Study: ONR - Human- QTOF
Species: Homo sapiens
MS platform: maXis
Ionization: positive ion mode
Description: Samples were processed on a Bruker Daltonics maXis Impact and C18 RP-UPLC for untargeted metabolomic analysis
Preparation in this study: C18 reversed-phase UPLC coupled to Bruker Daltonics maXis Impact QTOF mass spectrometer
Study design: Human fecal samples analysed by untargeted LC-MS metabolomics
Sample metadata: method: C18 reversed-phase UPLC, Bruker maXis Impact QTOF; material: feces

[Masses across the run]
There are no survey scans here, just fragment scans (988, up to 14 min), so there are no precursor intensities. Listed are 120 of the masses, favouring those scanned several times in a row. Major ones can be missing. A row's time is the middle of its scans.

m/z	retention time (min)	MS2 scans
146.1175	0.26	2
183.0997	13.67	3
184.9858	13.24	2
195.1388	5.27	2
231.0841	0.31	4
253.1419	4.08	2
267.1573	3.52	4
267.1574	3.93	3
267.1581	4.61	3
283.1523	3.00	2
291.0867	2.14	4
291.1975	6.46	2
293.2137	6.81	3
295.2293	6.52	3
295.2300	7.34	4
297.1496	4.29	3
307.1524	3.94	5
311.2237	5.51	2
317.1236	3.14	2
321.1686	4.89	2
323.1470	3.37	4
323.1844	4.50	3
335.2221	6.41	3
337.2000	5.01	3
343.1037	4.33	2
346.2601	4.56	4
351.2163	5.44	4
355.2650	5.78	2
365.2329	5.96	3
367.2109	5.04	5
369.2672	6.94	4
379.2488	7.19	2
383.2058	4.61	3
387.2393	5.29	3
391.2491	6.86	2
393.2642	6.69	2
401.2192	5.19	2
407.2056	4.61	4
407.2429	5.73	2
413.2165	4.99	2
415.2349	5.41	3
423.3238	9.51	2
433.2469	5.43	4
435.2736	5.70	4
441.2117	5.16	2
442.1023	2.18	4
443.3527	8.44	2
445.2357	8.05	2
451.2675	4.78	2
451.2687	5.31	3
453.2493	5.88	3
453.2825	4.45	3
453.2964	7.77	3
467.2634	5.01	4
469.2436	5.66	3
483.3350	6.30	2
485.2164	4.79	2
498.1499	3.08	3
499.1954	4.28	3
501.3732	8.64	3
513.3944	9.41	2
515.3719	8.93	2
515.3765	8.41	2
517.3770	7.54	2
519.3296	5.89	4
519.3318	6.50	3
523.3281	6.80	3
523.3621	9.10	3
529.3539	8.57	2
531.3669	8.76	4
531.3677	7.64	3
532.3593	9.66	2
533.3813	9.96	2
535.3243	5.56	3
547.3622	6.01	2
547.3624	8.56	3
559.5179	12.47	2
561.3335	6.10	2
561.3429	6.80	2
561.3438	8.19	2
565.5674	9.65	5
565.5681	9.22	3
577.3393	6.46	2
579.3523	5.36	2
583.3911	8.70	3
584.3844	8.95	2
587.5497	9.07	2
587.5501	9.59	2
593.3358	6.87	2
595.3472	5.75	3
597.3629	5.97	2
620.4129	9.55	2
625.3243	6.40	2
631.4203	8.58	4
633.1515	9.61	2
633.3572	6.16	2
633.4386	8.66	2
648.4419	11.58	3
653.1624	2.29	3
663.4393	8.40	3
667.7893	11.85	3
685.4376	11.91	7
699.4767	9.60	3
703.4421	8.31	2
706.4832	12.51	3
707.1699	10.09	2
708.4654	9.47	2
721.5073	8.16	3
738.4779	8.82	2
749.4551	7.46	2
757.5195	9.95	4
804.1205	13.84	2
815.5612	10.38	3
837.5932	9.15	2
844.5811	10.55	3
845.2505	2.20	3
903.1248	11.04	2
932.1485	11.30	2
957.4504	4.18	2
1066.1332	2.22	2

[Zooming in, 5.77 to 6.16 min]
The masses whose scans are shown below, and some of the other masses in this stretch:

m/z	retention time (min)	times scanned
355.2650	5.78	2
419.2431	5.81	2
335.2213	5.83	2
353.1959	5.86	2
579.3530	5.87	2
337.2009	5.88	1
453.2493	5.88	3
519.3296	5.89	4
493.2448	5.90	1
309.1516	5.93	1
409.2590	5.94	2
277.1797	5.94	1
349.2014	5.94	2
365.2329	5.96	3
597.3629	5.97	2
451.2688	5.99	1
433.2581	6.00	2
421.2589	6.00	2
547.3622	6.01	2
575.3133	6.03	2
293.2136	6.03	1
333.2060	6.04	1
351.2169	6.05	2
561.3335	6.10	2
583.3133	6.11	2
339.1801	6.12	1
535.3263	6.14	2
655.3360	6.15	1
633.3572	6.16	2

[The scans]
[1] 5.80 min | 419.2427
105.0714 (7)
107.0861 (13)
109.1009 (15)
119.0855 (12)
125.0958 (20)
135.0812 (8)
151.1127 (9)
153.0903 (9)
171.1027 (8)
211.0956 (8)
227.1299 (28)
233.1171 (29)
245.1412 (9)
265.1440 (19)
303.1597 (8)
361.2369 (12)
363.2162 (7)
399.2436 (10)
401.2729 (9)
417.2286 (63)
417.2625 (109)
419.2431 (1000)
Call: Tentative composition C24H35O6+. A better scan would help confirm this.

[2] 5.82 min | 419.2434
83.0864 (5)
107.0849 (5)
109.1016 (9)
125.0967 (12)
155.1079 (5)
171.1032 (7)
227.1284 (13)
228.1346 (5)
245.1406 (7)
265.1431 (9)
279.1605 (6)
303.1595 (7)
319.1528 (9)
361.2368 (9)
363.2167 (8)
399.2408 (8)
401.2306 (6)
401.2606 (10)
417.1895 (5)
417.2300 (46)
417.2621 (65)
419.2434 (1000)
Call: Tentative composition C24H35O6+. A better scan would help confirm this.

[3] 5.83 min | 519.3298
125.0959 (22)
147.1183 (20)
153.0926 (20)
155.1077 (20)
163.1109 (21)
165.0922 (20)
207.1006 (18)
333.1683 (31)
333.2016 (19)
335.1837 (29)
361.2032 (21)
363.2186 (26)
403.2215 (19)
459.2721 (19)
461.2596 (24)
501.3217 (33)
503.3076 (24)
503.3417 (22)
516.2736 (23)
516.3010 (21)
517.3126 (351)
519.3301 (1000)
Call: Formula candidates: C25H47N2O9+, score 0.25.

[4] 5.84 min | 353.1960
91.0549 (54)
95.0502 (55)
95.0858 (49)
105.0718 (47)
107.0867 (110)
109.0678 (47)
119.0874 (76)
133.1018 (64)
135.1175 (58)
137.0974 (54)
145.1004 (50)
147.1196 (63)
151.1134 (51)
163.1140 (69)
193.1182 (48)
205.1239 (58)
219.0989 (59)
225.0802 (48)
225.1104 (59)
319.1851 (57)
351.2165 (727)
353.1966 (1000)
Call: Tentative composition C17H30NaO6+. Another ion of the same compound would help confirm this.

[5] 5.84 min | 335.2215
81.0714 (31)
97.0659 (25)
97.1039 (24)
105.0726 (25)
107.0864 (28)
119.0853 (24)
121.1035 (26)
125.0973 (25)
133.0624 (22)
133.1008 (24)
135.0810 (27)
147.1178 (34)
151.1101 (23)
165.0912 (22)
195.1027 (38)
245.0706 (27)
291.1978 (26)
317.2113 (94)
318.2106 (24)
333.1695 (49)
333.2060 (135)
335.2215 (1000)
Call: Likely formula C20H30O4 ([M+H]+, ion C20H31O4+).
Peak assignments:
- 81.0714 = C6H9+
- 97.0659 = C6H9O+
- 107.0864 = C8H11+
- 119.0853 = C9H11+
- 121.1035 = C9H13+
- 125.0973 = C8H13O+
- 133.1008 = C10H13+
- 135.0810 = C9H11O+
- 147.1178 = C11H15+ (C9H16O4 lost)
- 165.0912 = C10H13O2+ (C10H18O2 lost)
- 195.1027 = C11H15O3+ (C9H16O lost)
- 291.1978 = C18H27O3+ (C2H4O lost)
- 317.2113 = C20H29O3+ (H2O lost)
- 335.2215 = C20H31O4+ (precursor)

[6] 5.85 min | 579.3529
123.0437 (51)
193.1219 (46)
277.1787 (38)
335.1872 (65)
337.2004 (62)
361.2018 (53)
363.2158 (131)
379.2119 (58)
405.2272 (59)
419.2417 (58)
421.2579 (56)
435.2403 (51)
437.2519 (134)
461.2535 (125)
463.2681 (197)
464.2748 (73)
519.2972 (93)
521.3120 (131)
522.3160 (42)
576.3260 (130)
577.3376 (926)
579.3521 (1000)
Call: Formula candidates: C30H52NaO9+, score 0.31.

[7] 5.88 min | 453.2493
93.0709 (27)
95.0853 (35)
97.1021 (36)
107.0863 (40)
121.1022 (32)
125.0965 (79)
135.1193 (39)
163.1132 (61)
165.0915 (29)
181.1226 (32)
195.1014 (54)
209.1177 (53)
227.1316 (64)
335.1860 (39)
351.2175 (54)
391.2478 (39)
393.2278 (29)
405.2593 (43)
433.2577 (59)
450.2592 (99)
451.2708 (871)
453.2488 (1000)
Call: Tentative composition C24H37O8+. Another ion of the same compound would help confirm this.

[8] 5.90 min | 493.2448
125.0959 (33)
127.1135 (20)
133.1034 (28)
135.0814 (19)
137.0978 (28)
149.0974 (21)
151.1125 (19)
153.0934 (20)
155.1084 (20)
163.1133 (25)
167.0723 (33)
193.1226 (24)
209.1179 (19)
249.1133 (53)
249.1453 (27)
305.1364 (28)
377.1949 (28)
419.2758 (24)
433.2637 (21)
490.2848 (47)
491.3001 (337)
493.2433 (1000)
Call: Tentative composition C24H38NaO9+. A better scan would help confirm this.

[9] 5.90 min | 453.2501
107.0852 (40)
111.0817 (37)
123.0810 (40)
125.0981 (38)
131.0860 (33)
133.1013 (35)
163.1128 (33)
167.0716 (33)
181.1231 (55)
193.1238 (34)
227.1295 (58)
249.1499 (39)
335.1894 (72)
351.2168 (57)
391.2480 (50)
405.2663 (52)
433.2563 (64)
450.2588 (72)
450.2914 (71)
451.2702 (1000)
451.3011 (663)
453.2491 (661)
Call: Tentative composition C24H37O8+. Another ion of the same compound would help confirm this. Much of the strong signal is not assigned to this ion.

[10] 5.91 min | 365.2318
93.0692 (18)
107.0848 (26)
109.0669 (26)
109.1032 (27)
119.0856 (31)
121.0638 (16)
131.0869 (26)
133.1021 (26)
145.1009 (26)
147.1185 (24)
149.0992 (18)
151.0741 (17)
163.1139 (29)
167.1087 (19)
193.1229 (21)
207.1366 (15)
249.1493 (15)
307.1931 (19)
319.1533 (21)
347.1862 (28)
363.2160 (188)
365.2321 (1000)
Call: Tentative composition C21H33O5+.
Peak assignments:
- 93.0692 = C7H9+
- 107.0848 = C8H11+
- 109.0669 = C7H9O+
- 109.1032 = C8H13+
- 119.0856 = C9H11+
- 121.0638 = C8H9O+
- 131.0869 = C10H11+
- 133.1021 = C10H13+
- 145.1009 = C11H13+
- 147.1185 = C11H15+
- 163.1139 = C11H15O+
- 167.1087 = C10H15O2+ (C11H18O3 lost)
- 193.1229 = C12H17O2+ (C9H16O3 lost)
- 249.1493 = C15H21O3+ (C6H12O2 lost)
- 307.1931 = C18H27O4+ (C3H6O lost)
- 365.2321 = C21H33O5+ (precursor)

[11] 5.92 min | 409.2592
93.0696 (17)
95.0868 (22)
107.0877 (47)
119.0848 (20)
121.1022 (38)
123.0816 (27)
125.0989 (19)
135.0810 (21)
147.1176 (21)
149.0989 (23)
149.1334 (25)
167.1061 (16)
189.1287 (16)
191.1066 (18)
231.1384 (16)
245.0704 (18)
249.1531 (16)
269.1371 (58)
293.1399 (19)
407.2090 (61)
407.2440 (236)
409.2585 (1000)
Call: Tentative composition C21H38NaO6+. A better scan would help confirm this.

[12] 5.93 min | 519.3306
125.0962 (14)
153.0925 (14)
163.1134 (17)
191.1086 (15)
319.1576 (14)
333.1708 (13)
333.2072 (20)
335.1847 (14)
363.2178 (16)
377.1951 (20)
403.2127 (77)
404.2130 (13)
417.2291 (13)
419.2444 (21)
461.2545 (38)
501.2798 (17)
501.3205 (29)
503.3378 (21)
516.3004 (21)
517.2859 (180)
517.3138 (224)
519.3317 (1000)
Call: Neutral losses: H2O to 501.3205.

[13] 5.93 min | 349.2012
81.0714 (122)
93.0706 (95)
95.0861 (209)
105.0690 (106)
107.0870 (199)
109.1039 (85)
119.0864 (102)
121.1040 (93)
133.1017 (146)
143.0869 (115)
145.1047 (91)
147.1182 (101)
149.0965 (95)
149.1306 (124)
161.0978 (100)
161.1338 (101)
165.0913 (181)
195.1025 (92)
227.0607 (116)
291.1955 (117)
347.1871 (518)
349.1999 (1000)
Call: Tentative composition C20H29O5+.
Peak assignments:
- 81.0714 = C6H9+
- 93.0706 = C7H9+
- 95.0861 = C7H11+
- 105.0690 = C8H9+
- 107.0870 = C8H11+
- 119.0864 = C9H11+
- 133.1017 = C10H13+
- 143.0869 = C11H11+
- 147.1182 = C11H15+
- 149.0965 = C10H13O+
- 161.0978 = C11H13O+ (C9H16O4 lost)
- 161.1338 = C12H17+ (C8H12O5 lost)
- 165.0913 = C10H13O2+ (C10H16O3 lost)
- 195.1025 = C11H15O3+ (C9H14O2 lost)
- 291.1955 = C18H27O3+ (C2H2O2 lost)
- 349.1999 = C20H29O5+ (precursor)

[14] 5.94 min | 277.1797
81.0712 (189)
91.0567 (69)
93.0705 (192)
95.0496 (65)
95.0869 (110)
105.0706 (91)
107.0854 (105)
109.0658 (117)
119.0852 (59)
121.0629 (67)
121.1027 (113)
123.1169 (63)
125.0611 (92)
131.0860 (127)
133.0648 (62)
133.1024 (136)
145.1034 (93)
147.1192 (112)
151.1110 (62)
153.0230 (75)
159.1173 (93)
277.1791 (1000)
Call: The ion is best explained as C17H25O3+.
Peak assignments:
- 81.0712 = C6H9+ (C11H16O3 lost)
- 91.0567 = C7H7+ (C10H18O3 lost)
- 93.0705 = C7H9+ (C10H16O3 lost)
- 95.0496 = C6H7O+ (C11H18O2 lost)
- 95.0869 = C7H11+ (C10H14O3 lost)
- 105.0706 = C8H9+ (C9H16O3 lost)
- 107.0854 = C8H11+ (C9H14O3 lost)
- 109.0658 = C7H9O+ (C10H16O2 lost)
- 119.0852 = C9H11+ (C8H14O3 lost)
- 121.1027 = C9H13+ (C8H12O3 lost)
- 123.1169 = C9H15+ (C8H10O3 lost)
- 125.0611 = C7H9O2+ (C10H16O lost)
- 131.0860 = C10H11+ (C7H14O3 lost)
- 133.0648 = C9H9O+ (C8H16O2 lost)
- 133.1024 = C10H13+ (C7H12O3 lost)
- 145.1034 = C11H13+ (C6H12O3 lost)
- 147.1192 = C11H15+ (C6H10O3 lost)
- 151.1110 = C10H15O+ (C7H10O2 lost)
- 159.1173 = C12H15+ (C5H10O3 lost)
- 277.1791 = C17H25O3+ (precursor)

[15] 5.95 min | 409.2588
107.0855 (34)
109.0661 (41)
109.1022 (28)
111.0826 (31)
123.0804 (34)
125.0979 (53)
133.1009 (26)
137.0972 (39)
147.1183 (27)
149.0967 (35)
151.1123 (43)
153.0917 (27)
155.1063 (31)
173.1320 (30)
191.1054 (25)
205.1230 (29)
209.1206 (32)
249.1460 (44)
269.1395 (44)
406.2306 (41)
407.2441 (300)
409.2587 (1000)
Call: Tentative composition C21H38NaO6+. A better scan would help confirm this.
Peak assignments:
- 109.0661 = C7H9O+
- 109.1022 = C8H13+
- 111.0826 = C7H11O+
- 125.0979 = C8H13O+
- 137.0972 = C9H13O+
- 147.1183 = C11H15+
- 149.0967 = C10H13O+
- 151.1123 = C10H15O+
- 153.0917 = C9H13O2+
- 191.1054 = C10H16NaO2+
- 209.1206 = C12H17O3+
- 249.1460 = C13H22NaO3+ (C8H16O3 lost)
- 409.2587 = C21H38NaO6+ (precursor)

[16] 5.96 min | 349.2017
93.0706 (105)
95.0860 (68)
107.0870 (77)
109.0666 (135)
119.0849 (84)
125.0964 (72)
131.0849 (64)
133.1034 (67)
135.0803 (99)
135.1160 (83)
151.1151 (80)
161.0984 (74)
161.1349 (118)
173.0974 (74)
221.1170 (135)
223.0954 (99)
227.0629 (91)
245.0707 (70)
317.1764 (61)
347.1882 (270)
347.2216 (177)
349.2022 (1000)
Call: Tentative composition C20H29O5+.
Peak assignments:
- 93.0706 = C7H9+
- 95.0860 = C7H11+
- 107.0870 = C8H11+
- 109.0666 = C7H9O+
- 119.0849 = C9H11+
- 125.0964 = C8H13O+
- 131.0849 = C10H11+
- 133.1034 = C10H13+
- 135.0803 = C9H11O+
- 135.1160 = C10H15+
- 161.0984 = C11H13O+ (C9H16O4 lost)
- 161.1349 = C12H17+ (C8H12O5 lost)
- 173.0974 = C12H13O+ (C8H16O4 lost)
- 221.1170 = C13H17O3+ (C7H12O2 lost)
- 223.0954 = C12H15O4+ (C8H14O lost)
- 317.1764 = C19H25O4+ (CH4O lost)
- 349.2022 = C20H29O5+ (precursor)

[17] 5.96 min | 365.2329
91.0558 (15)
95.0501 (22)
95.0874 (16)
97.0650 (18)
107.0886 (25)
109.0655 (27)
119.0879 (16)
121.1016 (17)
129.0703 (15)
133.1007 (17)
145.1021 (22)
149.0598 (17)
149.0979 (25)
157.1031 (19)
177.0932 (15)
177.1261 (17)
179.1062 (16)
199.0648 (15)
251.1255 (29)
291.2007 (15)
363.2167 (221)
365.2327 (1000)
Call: Small ions: 95.0874 C7H11+. Formula candidates: C16H33N2O7+, score 0.21.

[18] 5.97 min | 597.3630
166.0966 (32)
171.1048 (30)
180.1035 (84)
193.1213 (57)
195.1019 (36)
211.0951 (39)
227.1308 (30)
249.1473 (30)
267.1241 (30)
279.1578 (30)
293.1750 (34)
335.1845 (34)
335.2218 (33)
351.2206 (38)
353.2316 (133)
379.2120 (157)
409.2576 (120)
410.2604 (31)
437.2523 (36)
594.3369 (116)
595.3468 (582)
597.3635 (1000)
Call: Tentative composition C33H49N4O6+. A better scan would help confirm this.

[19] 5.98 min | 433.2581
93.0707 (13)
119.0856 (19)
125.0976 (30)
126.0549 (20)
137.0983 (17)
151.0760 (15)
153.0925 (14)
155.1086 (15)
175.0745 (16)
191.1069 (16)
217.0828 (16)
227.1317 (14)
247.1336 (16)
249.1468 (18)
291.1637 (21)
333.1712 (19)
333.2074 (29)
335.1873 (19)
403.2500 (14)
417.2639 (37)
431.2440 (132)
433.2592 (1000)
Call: Neutral losses: CH2O to 403.2500. Formula candidates: C20H37N2O8+, score 0.29; C23H38NaO6+, score 0.18.

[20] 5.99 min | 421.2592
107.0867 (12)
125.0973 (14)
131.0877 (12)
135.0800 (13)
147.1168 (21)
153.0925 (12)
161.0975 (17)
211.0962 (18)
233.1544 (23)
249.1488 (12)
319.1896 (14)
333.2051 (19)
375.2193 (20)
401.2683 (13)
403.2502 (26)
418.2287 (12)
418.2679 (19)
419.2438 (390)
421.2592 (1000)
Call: Likely formula C22H38O6 ([M+Na]+, ion C22H38NaO6+).

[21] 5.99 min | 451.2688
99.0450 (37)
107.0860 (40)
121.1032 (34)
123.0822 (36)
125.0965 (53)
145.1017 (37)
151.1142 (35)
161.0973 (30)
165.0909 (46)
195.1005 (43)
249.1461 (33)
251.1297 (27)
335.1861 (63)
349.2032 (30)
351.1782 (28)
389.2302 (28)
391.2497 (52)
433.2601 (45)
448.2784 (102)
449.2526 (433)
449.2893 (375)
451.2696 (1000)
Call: Neutral losses: H2O to 433.2601, C2H4O2 to 391.2497. Small ions: 121.1032 C9H13+.

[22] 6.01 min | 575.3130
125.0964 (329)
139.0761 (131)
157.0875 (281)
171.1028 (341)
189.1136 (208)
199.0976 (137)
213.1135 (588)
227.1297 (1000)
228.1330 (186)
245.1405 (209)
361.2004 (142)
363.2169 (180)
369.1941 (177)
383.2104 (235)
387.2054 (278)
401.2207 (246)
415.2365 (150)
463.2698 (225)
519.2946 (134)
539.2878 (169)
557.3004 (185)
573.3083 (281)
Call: Tentative composition C28H47O12+.
Peak assignments:
- 125.0964 = C8H13O+
- 139.0761 = C8H11O2+
- 157.0875 = C8H13O3+
- 171.1028 = C9H15O3+
- 189.1136 = C9H17O4+
- 199.0976 = C10H15O4+
- 213.1135 = C11H17O4+
- 227.1297 = C12H19O4+
- 245.1405 = C12H21O5+
- 363.2169 = C21H31O5+
- 369.1941 = C19H29O7+
- 383.2104 = C20H31O7+ (C8H16O5 lost)
- 387.2054 = C19H31O8+ (C9H16O4 lost)
- 401.2207 = C20H33O8+ (C8H14O4 lost)
- 415.2365 = C21H35O8+ (C7H12O4 lost)
- 463.2698 = C26H39O7+
- 539.2878 = C28H43O10+ (2 H2O lost)
- 557.3004 = C28H45O11+ (H2O lost)

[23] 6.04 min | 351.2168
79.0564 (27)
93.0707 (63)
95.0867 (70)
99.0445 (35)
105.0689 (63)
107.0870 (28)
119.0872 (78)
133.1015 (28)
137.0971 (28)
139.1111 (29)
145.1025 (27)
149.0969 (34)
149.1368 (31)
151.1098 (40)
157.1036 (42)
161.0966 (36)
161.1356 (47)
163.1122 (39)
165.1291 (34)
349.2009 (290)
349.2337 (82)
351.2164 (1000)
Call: Likely formula C20H30O5 ([M+H]+, ion C20H31O5+).
Peak assignments:
- 79.0564 = C6H7+
- 93.0707 = C7H9+
- 95.0867 = C7H11+
- 99.0445 = C5H7O2+
- 105.0689 = C8H9+
- 107.0870 = C8H11+
- 119.0872 = C9H11+
- 133.1015 = C10H13+
- 137.0971 = C9H13O+
- 139.1111 = C9H15O+
- 145.1025 = C11H13+
- 149.0969 = C10H13O+
- 157.1036 = C12H13+ (C8H18O5 lost)
- 161.0966 = C11H13O+ (C9H18O4 lost)
- 163.1122 = C11H15O+ (C9H16O4 lost)
- 165.1291 = C11H17O+ (C9H14O4 lost)
- 351.2164 = C20H31O5+ (precursor)

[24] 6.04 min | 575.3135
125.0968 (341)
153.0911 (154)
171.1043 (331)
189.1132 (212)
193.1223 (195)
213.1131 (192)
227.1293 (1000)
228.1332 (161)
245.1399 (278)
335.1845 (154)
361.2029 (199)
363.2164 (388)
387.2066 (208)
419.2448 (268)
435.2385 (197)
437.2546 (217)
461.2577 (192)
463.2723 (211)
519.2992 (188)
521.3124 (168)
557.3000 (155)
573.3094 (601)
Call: Neutral losses: H2O to 557.3000.

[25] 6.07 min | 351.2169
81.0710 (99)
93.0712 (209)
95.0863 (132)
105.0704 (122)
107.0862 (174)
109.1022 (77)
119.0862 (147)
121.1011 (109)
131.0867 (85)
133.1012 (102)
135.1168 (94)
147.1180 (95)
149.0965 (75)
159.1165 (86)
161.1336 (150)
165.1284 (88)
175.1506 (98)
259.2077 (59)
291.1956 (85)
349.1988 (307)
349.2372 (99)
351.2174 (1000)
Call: Likely formula C20H30O5 ([M+H]+, ion C20H31O5+). A better scan would help confirm this.
Peak assignments:
- 81.0710 = C6H9+
- 93.0712 = C7H9+
- 95.0863 = C7H11+
- 105.0704 = C8H9+
- 107.0862 = C8H11+
- 109.1022 = C8H13+
- 119.0862 = C9H11+
- 121.1011 = C9H13+
- 131.0867 = C10H11+
- 133.1012 = C10H13+
- 135.1168 = C10H15+
- 147.1180 = C11H15+
- 149.0965 = C10H13O+
- 159.1165 = C12H15+ (C8H16O5 lost)
- 161.1336 = C12H17+ (C8H14O5 lost)
- 165.1284 = C11H17O+ (C9H14O4 lost)
- 175.1506 = C13H19+ (C7H12O5 lost)
- 259.2077 = C18H27O+ (C2H4O4 lost)
- 291.1956 = C18H27O3+ (C2H4O2 lost)
- 351.2174 = C20H31O5+ (precursor)

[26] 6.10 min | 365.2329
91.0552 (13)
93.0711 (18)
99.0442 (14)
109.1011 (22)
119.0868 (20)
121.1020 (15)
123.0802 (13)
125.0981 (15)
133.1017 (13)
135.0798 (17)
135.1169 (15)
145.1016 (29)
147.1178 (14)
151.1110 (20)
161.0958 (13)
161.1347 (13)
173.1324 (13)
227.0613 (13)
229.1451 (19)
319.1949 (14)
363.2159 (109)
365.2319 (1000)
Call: Formula candidates: C21H33O5+, score 0.56. If right, neutral C21H32O5, [M+H]+. If C21H33O5+: assigned product ions: 319.1949 C19H27O4+, 229.1451 C12H21O4+, 173.1324 C13H17+, 161.1347 C12H17+, 161.0958 C11H13O+, 151.1110 C10H15O+, 147.1178 C11H15+, 145.1016 C11H13+, 135.1169 C10H15+, 135.0798 C9H11O+, 133.1017 C10H13+, 125.0981 C8H13O+, 123.0802 C8H11O+, 121.1020 C9H13+, 119.0868 C9H11+, 109.1011 C8H13+, 99.0442 C5H7O2+, 93.0711 C7H9+, 91.0552 C7H7+.

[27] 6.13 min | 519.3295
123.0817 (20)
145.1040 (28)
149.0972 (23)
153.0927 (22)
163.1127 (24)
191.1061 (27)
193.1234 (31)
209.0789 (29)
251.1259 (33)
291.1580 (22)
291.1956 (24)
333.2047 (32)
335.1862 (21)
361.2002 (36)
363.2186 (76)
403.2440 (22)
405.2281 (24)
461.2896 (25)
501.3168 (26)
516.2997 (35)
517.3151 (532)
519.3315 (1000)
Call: Formula candidates: C25H47N2O9+, score 0.36; C28H48NaO7+, score 0.10.

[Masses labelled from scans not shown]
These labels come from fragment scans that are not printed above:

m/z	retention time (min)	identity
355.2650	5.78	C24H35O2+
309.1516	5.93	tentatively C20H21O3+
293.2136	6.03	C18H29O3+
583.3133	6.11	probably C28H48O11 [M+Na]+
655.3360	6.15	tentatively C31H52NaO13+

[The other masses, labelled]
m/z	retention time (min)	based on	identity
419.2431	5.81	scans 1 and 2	tentatively C24H35O6+
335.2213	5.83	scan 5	probably C20H30O4 [M+H]+
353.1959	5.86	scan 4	tentatively C17H30NaO6+
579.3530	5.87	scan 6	not assigned
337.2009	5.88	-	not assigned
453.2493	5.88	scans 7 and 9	tentatively C24H37O8+
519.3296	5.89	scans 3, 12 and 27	not assigned
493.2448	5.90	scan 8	tentatively C24H38NaO9+
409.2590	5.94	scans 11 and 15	tentatively C21H38NaO6+
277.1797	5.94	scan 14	C17H25O3+
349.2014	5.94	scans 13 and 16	tentatively C20H29O5+
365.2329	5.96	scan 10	tentatively C21H33O5+
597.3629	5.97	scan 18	tentatively C33H49N4O6+
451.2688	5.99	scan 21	not assigned
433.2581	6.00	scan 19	not assigned
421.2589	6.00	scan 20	probably C22H38O6 [M+Na]+
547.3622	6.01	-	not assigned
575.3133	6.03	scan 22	tentatively C28H47O12+
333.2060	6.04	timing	probably [M+H-H2O]+ of the molecule that gives 351.2169 (C20H30O5)
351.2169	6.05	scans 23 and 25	probably C20H30O5 [M+H]+
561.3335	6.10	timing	probably [M+H]+ of the molecule that gives 583.3133 (C28H48O11)
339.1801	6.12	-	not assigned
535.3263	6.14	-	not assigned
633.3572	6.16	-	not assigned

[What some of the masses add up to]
- At 6.05 min, 2 masses probably come from one molecule, C20H30O5: 351.2169 [M+H]+ and 333.2060 [M+H-H2O]+.
- At 6.11 min, 2 masses probably come from one molecule, C28H48O11: 583.3133 [M+Na]+ and 561.3335 [M+H]+.